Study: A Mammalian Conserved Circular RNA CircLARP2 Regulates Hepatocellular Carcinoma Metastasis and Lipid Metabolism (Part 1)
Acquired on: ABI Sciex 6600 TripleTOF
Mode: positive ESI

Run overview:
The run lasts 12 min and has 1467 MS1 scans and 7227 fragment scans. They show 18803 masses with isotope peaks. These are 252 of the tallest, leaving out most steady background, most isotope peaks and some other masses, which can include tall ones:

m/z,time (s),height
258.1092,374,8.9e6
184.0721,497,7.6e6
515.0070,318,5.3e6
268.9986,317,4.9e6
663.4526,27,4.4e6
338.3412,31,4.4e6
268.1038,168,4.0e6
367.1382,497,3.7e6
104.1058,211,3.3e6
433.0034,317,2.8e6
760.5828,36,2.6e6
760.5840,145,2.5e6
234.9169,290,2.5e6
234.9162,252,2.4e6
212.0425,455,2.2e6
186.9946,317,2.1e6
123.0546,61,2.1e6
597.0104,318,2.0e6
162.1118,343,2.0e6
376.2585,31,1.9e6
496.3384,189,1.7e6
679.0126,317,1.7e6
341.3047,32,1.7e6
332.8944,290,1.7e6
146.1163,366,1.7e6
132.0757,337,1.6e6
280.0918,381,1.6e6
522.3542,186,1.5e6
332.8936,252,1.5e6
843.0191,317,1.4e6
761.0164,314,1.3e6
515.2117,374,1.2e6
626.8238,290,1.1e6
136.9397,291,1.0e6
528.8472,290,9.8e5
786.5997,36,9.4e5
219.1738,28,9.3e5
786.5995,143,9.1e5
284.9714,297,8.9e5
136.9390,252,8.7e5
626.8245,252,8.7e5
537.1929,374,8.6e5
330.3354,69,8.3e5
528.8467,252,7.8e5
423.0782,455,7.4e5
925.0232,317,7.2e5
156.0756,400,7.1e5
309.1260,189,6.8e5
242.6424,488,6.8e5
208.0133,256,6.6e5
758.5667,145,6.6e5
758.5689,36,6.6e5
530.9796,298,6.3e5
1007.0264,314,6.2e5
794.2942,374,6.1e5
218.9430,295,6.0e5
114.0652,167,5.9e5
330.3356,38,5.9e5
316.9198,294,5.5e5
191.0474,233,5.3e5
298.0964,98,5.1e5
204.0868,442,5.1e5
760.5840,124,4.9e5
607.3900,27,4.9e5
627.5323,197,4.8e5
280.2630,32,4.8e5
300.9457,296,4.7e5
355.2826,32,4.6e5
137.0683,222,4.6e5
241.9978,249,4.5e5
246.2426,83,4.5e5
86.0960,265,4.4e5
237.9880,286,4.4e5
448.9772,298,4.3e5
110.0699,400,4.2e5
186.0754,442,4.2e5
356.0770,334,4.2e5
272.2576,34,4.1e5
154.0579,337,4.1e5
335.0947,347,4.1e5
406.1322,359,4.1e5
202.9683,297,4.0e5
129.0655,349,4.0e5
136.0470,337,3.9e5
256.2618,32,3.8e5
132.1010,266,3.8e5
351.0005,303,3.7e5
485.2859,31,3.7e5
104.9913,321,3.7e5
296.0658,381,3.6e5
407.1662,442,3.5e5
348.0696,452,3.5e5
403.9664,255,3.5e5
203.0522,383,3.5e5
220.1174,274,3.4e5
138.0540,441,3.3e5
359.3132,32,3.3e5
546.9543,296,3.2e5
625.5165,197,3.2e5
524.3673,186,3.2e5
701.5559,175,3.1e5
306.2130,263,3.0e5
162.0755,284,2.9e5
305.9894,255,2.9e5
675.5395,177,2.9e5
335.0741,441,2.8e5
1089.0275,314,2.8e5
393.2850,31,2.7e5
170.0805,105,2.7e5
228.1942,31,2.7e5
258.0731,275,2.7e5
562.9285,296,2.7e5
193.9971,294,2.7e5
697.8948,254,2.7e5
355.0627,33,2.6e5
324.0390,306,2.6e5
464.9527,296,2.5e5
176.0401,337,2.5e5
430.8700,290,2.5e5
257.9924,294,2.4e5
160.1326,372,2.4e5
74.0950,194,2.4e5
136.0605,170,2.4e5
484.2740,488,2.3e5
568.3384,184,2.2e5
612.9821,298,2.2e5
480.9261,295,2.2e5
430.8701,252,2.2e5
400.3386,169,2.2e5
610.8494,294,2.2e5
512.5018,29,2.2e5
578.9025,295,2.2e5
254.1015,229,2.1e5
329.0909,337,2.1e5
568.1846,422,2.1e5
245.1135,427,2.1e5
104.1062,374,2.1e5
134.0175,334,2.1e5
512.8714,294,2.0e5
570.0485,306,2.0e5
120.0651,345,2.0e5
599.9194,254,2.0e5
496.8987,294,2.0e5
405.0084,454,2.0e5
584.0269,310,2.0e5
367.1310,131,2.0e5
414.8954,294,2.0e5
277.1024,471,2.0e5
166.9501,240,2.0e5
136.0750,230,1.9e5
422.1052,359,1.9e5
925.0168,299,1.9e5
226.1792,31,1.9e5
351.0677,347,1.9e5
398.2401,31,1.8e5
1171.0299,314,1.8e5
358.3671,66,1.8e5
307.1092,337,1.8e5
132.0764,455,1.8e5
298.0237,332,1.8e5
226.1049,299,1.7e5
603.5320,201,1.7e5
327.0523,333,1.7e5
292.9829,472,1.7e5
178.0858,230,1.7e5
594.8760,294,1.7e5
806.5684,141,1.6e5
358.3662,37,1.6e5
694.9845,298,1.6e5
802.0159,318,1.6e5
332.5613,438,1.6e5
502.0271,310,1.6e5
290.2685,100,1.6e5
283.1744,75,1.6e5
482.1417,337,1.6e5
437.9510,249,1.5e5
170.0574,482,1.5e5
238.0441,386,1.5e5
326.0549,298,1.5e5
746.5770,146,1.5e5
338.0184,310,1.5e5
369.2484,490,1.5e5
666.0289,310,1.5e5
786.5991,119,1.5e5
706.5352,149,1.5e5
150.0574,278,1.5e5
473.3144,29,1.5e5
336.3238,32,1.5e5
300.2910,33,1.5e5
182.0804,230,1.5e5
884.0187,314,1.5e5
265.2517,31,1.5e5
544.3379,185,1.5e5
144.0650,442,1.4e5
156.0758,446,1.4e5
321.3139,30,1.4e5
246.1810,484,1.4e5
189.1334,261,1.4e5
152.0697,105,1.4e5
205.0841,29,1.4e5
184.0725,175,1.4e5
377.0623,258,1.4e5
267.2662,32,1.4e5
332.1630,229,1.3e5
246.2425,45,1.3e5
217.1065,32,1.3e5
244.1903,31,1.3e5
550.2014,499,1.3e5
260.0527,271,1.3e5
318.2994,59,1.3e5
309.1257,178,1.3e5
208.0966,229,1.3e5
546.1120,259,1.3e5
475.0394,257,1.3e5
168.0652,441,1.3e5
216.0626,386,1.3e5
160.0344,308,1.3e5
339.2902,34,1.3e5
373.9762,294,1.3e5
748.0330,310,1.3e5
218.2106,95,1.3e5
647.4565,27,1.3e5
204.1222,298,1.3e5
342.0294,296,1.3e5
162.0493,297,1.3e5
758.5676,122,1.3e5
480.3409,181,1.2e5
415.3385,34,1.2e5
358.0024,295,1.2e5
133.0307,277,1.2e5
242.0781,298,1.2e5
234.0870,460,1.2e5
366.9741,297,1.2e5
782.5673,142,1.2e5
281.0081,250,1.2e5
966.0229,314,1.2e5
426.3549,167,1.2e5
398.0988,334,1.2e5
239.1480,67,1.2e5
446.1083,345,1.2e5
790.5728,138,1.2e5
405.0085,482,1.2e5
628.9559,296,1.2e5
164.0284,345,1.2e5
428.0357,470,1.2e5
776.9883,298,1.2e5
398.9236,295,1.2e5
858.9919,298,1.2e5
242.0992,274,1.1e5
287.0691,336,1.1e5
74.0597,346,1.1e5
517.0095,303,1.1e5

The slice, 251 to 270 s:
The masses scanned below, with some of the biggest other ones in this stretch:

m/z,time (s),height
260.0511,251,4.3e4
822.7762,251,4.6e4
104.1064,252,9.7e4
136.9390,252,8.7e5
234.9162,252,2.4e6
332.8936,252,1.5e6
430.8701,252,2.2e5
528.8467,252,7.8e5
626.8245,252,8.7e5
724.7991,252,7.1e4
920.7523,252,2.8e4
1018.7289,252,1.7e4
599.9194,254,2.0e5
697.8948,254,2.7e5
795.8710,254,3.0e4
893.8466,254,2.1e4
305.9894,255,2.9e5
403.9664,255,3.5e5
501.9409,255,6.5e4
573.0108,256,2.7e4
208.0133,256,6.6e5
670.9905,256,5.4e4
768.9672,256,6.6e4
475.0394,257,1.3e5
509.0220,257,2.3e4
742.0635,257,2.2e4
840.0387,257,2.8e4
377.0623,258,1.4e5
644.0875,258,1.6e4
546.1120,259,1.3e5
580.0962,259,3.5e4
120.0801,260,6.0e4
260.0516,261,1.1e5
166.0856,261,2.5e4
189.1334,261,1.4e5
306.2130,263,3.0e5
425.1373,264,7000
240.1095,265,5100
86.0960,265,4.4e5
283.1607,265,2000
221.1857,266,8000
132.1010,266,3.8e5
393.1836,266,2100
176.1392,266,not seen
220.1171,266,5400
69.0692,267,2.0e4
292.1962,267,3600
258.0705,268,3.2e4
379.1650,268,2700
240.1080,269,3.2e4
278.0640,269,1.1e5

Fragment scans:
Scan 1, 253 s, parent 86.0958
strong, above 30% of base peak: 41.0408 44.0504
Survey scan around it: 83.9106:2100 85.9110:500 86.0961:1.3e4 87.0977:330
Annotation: Composition C5H12N+; not identified further. This scan alone may not settle the call. Much of the strong signal is not assigned to this ion.

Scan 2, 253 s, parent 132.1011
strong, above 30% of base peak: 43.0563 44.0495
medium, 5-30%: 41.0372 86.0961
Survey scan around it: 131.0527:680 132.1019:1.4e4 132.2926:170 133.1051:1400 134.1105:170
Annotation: Tentatively Leucine, CC(C)CC(N)C(=O)O or a related isomer (C6H13NO2, [M+H]+). Estimated probability 0.63.
Annotated peaks:
  m/z 41.0372 C3H5+ (C3H9NO2 lost)
  m/z 44.0495 C2H6N+ (C4H8O2 lost)
  m/z 86.0961 C5H12N+ (CH2O2 lost)

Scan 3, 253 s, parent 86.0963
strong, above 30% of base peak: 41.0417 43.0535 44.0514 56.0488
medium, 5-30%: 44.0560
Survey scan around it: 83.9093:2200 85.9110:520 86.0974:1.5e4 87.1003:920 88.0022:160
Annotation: Elutes with scan 2, which has this ion among its fragments, so it may be a piece formed before the scan. Going by this scan only: Composition C5H12N+; not identified further. Possibly formed in the source. Much of the strong signal is not assigned to this ion.

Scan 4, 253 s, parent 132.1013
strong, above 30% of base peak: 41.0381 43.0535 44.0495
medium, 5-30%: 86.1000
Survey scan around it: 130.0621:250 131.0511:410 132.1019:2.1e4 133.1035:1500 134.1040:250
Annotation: Tentatively Isoleucine, CCC(C)C(N)C(=O)O or a related isomer (C6H13NO2, [M+H]+). Estimated probability 0.65.
Annotated peaks:
  m/z 41.0381 C3H5+ (C3H9NO2 lost)
  m/z 43.0535 C3H7+ (C3H7NO2 lost)
  m/z 44.0495 C2H6N+ (C4H8O2 lost)

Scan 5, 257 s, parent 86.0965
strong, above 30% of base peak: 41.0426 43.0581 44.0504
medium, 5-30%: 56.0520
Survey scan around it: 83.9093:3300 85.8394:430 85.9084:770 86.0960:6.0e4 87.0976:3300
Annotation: Comes out with scan 2, which has this ion among its fragments, so it may be a piece broken off in the ion source. From this scan alone: Composition C5H12N+; not identified further. This scan alone may not settle the call. Much of the strong signal is not assigned to this ion.

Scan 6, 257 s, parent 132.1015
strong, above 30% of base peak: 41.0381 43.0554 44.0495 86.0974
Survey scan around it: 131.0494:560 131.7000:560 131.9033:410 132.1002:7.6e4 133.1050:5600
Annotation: Tentatively Leucine, CC(C)CC(N)C(=O)O or a related isomer (C6H13NO2, [M+H]+). Estimated probability 0.63.
Annotated peaks:
  m/z 41.0381 C3H5+ (C3H9NO2 lost)
  m/z 43.0554 C3H7+ (C3H7NO2 lost)
  m/z 44.0495 C2H6N+ (C4H8O2 lost)
  m/z 86.0974 C5H12N+ (CH2O2 lost)

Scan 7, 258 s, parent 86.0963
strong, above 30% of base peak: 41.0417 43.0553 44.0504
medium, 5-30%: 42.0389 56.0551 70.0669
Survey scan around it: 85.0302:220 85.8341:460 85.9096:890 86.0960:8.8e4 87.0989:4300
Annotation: Appears at about the same time as scan 2, whose fragments include this mass, so it may be a piece broken off in the ion source. From this scan alone: Composition C5H12N+; not identified further. Possibly formed in the source. Estimated probability 0.97.
Annotated peaks:
  m/z 43.0553 C3H7+ (C2H5N lost)
  m/z 44.0504 C2H6N+ (C3H6 lost)

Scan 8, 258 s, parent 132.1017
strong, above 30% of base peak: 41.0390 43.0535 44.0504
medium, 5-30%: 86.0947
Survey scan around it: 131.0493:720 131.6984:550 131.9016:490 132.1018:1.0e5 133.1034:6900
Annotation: Tentatively Isoleucine, CCC(C)C(N)C(=O)O or a related isomer (C6H13NO2, [M+H]+). Estimated probability 0.65. Likely class: Carboxylic acids and derivatives.
Annotated peaks:
  m/z 41.0390 C3H5+ (C3H9NO2 lost)
  m/z 43.0535 C3H7+ (C3H7NO2 lost)
  m/z 44.0504 C2H6N+ (C4H8O2 lost)

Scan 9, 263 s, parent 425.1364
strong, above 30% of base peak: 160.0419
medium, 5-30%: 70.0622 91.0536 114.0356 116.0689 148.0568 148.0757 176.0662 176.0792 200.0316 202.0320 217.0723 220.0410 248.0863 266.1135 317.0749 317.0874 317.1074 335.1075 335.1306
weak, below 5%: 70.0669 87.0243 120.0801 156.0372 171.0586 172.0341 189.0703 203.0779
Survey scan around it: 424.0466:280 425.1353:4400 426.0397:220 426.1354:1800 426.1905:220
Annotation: Likely Furbucillin, CC(C)CC(OC(=O)c1ccco1)C(=O)NC1C(=O)N2C1SC(C)(C)C2C(=O)O or a close isomer (C19H24N2O7S, [M+H]+). Estimated probability 0.73.
Annotated peaks:
  m/z 91.0536 C7H7+
  m/z 114.0356 C5H8NS+
  m/z 148.0757 C9H10NO+
  m/z 160.0419 C6H10NO2S+
  m/z 202.0320 C11H8NOS+
  m/z 220.0410 C11H10NO2S+
  m/z 317.0749 C15H13N2O6+
  m/z 335.1075 C16H19N2O4S+ (C3H6O3 lost)
  m/z 335.1306 C18H23O4S+ (CH2N2O3 lost)

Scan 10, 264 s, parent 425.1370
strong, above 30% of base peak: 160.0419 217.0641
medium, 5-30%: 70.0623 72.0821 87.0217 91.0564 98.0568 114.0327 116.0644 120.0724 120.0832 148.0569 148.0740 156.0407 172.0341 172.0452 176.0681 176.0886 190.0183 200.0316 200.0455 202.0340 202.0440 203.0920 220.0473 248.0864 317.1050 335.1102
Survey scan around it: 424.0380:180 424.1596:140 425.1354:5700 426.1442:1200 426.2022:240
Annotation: Tentatively Furbucillin, CC(C)CC(OC(=O)c1ccco1)C(=O)NC1C(=O)N2C1SC(C)(C)C2C(=O)O or a related isomer (C19H24N2O7S, [M+H]+). This scan alone may not settle the call. Estimated probability 0.68.
Annotated peaks:
  m/z 91.0564 C4H11S+
  m/z 120.0832 C5H14NS+
  m/z 160.0419 C6H10NO2S+
  m/z 172.0452 C3H10NO7+
  m/z 202.0340 C7H8NO6+
  m/z 203.0920 C9H15O5+
  m/z 317.1050 C14H21O6S+
  m/z 335.1102 C17H19O7+ (C2H6N2S lost)

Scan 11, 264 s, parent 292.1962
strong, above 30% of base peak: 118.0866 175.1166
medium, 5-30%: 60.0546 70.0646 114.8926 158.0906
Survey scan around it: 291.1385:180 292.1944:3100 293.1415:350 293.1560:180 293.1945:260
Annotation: Low-mass fragments fit 118.0866 C5H12NO2+, 70.0646 C4H8N+. Possible markers: 70.0646 (proline immonium). No confident formula. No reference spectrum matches.

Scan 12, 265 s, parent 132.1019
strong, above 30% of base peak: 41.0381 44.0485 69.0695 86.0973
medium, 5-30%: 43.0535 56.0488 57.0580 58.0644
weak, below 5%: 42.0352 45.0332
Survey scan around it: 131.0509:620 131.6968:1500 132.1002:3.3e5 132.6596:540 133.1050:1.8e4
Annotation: [M+H]+ of C6H13NO2. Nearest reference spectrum Isoleucine, CCC(C)C(N)C(=O)O; the fit is partial, so an isomer is as likely.
Annotated peaks:
  m/z 41.0381 C3H5+ (C3H9NO2 lost)
  m/z 44.0485 C2H6N+ (C4H8O2 lost)
  m/z 45.0332 C2H5O+ (C4H9NO lost)
  m/z 56.0488 C3H6N+ (C3H8O2 lost)
  m/z 58.0644 C3H8N+ (C3H6O2 lost)
  m/z 69.0695 C5H9+ (CH5NO2 lost)
  m/z 86.0973 C5H12N+ (CH2O2 lost)

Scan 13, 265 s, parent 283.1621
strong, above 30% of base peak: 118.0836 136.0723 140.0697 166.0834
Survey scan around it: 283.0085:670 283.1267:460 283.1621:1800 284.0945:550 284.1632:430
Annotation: Ion formula probably C12H24N2NaO4+. Estimated probability 0.50.
Annotated peaks:
  m/z 136.0723 C6H11NNaO+
  m/z 140.0697 C7H10NO2+
  m/z 166.0834 C7H13NNaO2+

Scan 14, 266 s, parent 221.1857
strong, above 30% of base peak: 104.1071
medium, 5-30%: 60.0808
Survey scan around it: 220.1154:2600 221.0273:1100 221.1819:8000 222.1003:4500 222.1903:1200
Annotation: Ranked ion formulas (unconfirmed): C10H25N2O3+ 0.60. If C10H25N2O3+: fragments: 104.1071 C5H14NO+, 60.0808 C3H10N+. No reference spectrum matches.

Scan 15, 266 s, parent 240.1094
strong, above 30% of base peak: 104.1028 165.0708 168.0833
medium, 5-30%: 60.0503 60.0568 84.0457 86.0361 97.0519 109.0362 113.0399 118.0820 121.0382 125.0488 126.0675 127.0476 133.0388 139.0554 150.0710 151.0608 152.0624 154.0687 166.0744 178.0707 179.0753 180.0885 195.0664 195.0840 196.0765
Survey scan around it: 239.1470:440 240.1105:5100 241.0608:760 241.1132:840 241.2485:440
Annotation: Composition C9H14N5O3+; not identified further. This scan alone may not settle the call. Much of the strong signal is not assigned to this ion.

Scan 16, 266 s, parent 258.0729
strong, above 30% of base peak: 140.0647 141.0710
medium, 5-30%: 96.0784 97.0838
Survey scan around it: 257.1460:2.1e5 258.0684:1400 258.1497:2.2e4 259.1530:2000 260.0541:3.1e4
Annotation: Composition C9H17KNO5+; not identified further. This ion alone may not settle the call. Much of the strong signal is not assigned to this ion.

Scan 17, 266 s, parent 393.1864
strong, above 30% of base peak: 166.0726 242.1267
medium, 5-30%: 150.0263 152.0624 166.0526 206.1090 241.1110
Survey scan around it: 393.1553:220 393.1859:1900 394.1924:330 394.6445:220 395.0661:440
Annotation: Ranked ion formulas (unconfirmed): C16H29N2O9+ 0.30. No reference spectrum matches.

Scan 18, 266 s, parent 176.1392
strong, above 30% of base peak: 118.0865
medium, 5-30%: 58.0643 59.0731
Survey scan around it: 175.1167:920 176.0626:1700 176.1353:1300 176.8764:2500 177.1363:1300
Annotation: Ion formula probably C7H18N3O2+. Estimated probability 0.84.
Annotated peaks:
  m/z 58.0643 C3H8N+
  m/z 118.0865 C5H12NO2+ (C2H6N2 lost)

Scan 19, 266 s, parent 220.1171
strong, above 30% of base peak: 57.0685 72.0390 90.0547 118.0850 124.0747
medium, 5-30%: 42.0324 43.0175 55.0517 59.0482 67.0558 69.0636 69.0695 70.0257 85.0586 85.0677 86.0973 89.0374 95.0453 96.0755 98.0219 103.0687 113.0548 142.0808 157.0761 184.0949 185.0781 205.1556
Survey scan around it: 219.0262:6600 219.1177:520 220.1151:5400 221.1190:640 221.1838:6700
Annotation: [M+H]+ of C9H17NO5; best candidate, uncertain: pantothenic acid, CC(C)(CO)C(O)C(=O)NCCC(=O)O.

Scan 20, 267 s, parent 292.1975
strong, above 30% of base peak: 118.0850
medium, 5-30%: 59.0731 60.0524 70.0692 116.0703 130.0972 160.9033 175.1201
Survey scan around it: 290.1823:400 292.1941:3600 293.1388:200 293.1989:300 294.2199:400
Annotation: Low-mass fragments fit 118.0850 C5H12NO2+, 116.0703 C5H10NO2+. No confident formula. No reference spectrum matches.

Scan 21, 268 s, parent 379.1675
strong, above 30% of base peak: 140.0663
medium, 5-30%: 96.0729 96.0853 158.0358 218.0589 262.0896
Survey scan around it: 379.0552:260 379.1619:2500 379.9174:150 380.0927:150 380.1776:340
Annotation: Ranked ion formulas (unconfirmed): C19H27N2O4S+ 0.13. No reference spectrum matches.

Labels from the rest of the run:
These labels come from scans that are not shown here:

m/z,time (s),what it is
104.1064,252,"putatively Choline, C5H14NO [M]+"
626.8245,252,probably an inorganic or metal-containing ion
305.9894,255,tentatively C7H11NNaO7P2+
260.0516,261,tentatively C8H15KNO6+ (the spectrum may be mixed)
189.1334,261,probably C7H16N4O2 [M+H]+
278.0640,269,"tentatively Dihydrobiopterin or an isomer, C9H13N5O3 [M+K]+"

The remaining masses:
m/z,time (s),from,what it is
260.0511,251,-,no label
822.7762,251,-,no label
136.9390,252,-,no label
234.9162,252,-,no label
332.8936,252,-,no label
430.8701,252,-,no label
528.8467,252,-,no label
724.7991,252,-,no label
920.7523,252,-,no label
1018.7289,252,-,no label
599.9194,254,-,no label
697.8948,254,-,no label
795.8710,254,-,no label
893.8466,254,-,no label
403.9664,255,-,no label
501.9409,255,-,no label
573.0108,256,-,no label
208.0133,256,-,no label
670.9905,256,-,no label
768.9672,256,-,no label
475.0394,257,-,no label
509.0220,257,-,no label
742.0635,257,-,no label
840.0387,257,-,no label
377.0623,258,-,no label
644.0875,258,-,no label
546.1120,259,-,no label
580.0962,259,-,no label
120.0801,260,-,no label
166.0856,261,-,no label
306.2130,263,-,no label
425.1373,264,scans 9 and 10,"likely Furbucillin or an isomer, C19H24N2O7S [M+H]+"
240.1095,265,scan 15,probably C9H14N5O3+ (the spectrum may be mixed)
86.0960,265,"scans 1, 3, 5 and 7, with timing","C5H12N+, probably an in-source fragment of the molecule that gives 132.1010 (tentatively Leucine or an isomer)"
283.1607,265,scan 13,tentatively C12H24N2NaO4+
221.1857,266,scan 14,no label
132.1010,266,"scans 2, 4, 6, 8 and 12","tentatively Leucine or an isomer, C6H13NO2 [M+H]+"
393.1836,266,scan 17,no label
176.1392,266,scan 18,"tentatively C7H18N3O2+ (not in the survey scan, so doubtful)"
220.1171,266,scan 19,"tentatively pantothenic acid, C9H17NO5 [M+H]+"
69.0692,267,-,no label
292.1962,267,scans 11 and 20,no label
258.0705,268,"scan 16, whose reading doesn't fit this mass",no label
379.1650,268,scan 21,no label
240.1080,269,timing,probably [M+H]+ of the molecule that gives 278.0640 (tentatively Dihydrobiopterin or an isomer)

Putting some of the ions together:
- At 266 s, 2 masses probably come from one molecule, tentatively Leucine or an isomer (C6H13NO2): 132.1010 [M+H]+ and 86.0960 fragment.
- At 269 s, 2 masses probably come from one molecule, tentatively Dihydrobiopterin or an isomer (C9H13N5O3): 278.0640 [M+K]+ and 240.1080 [M+H]+.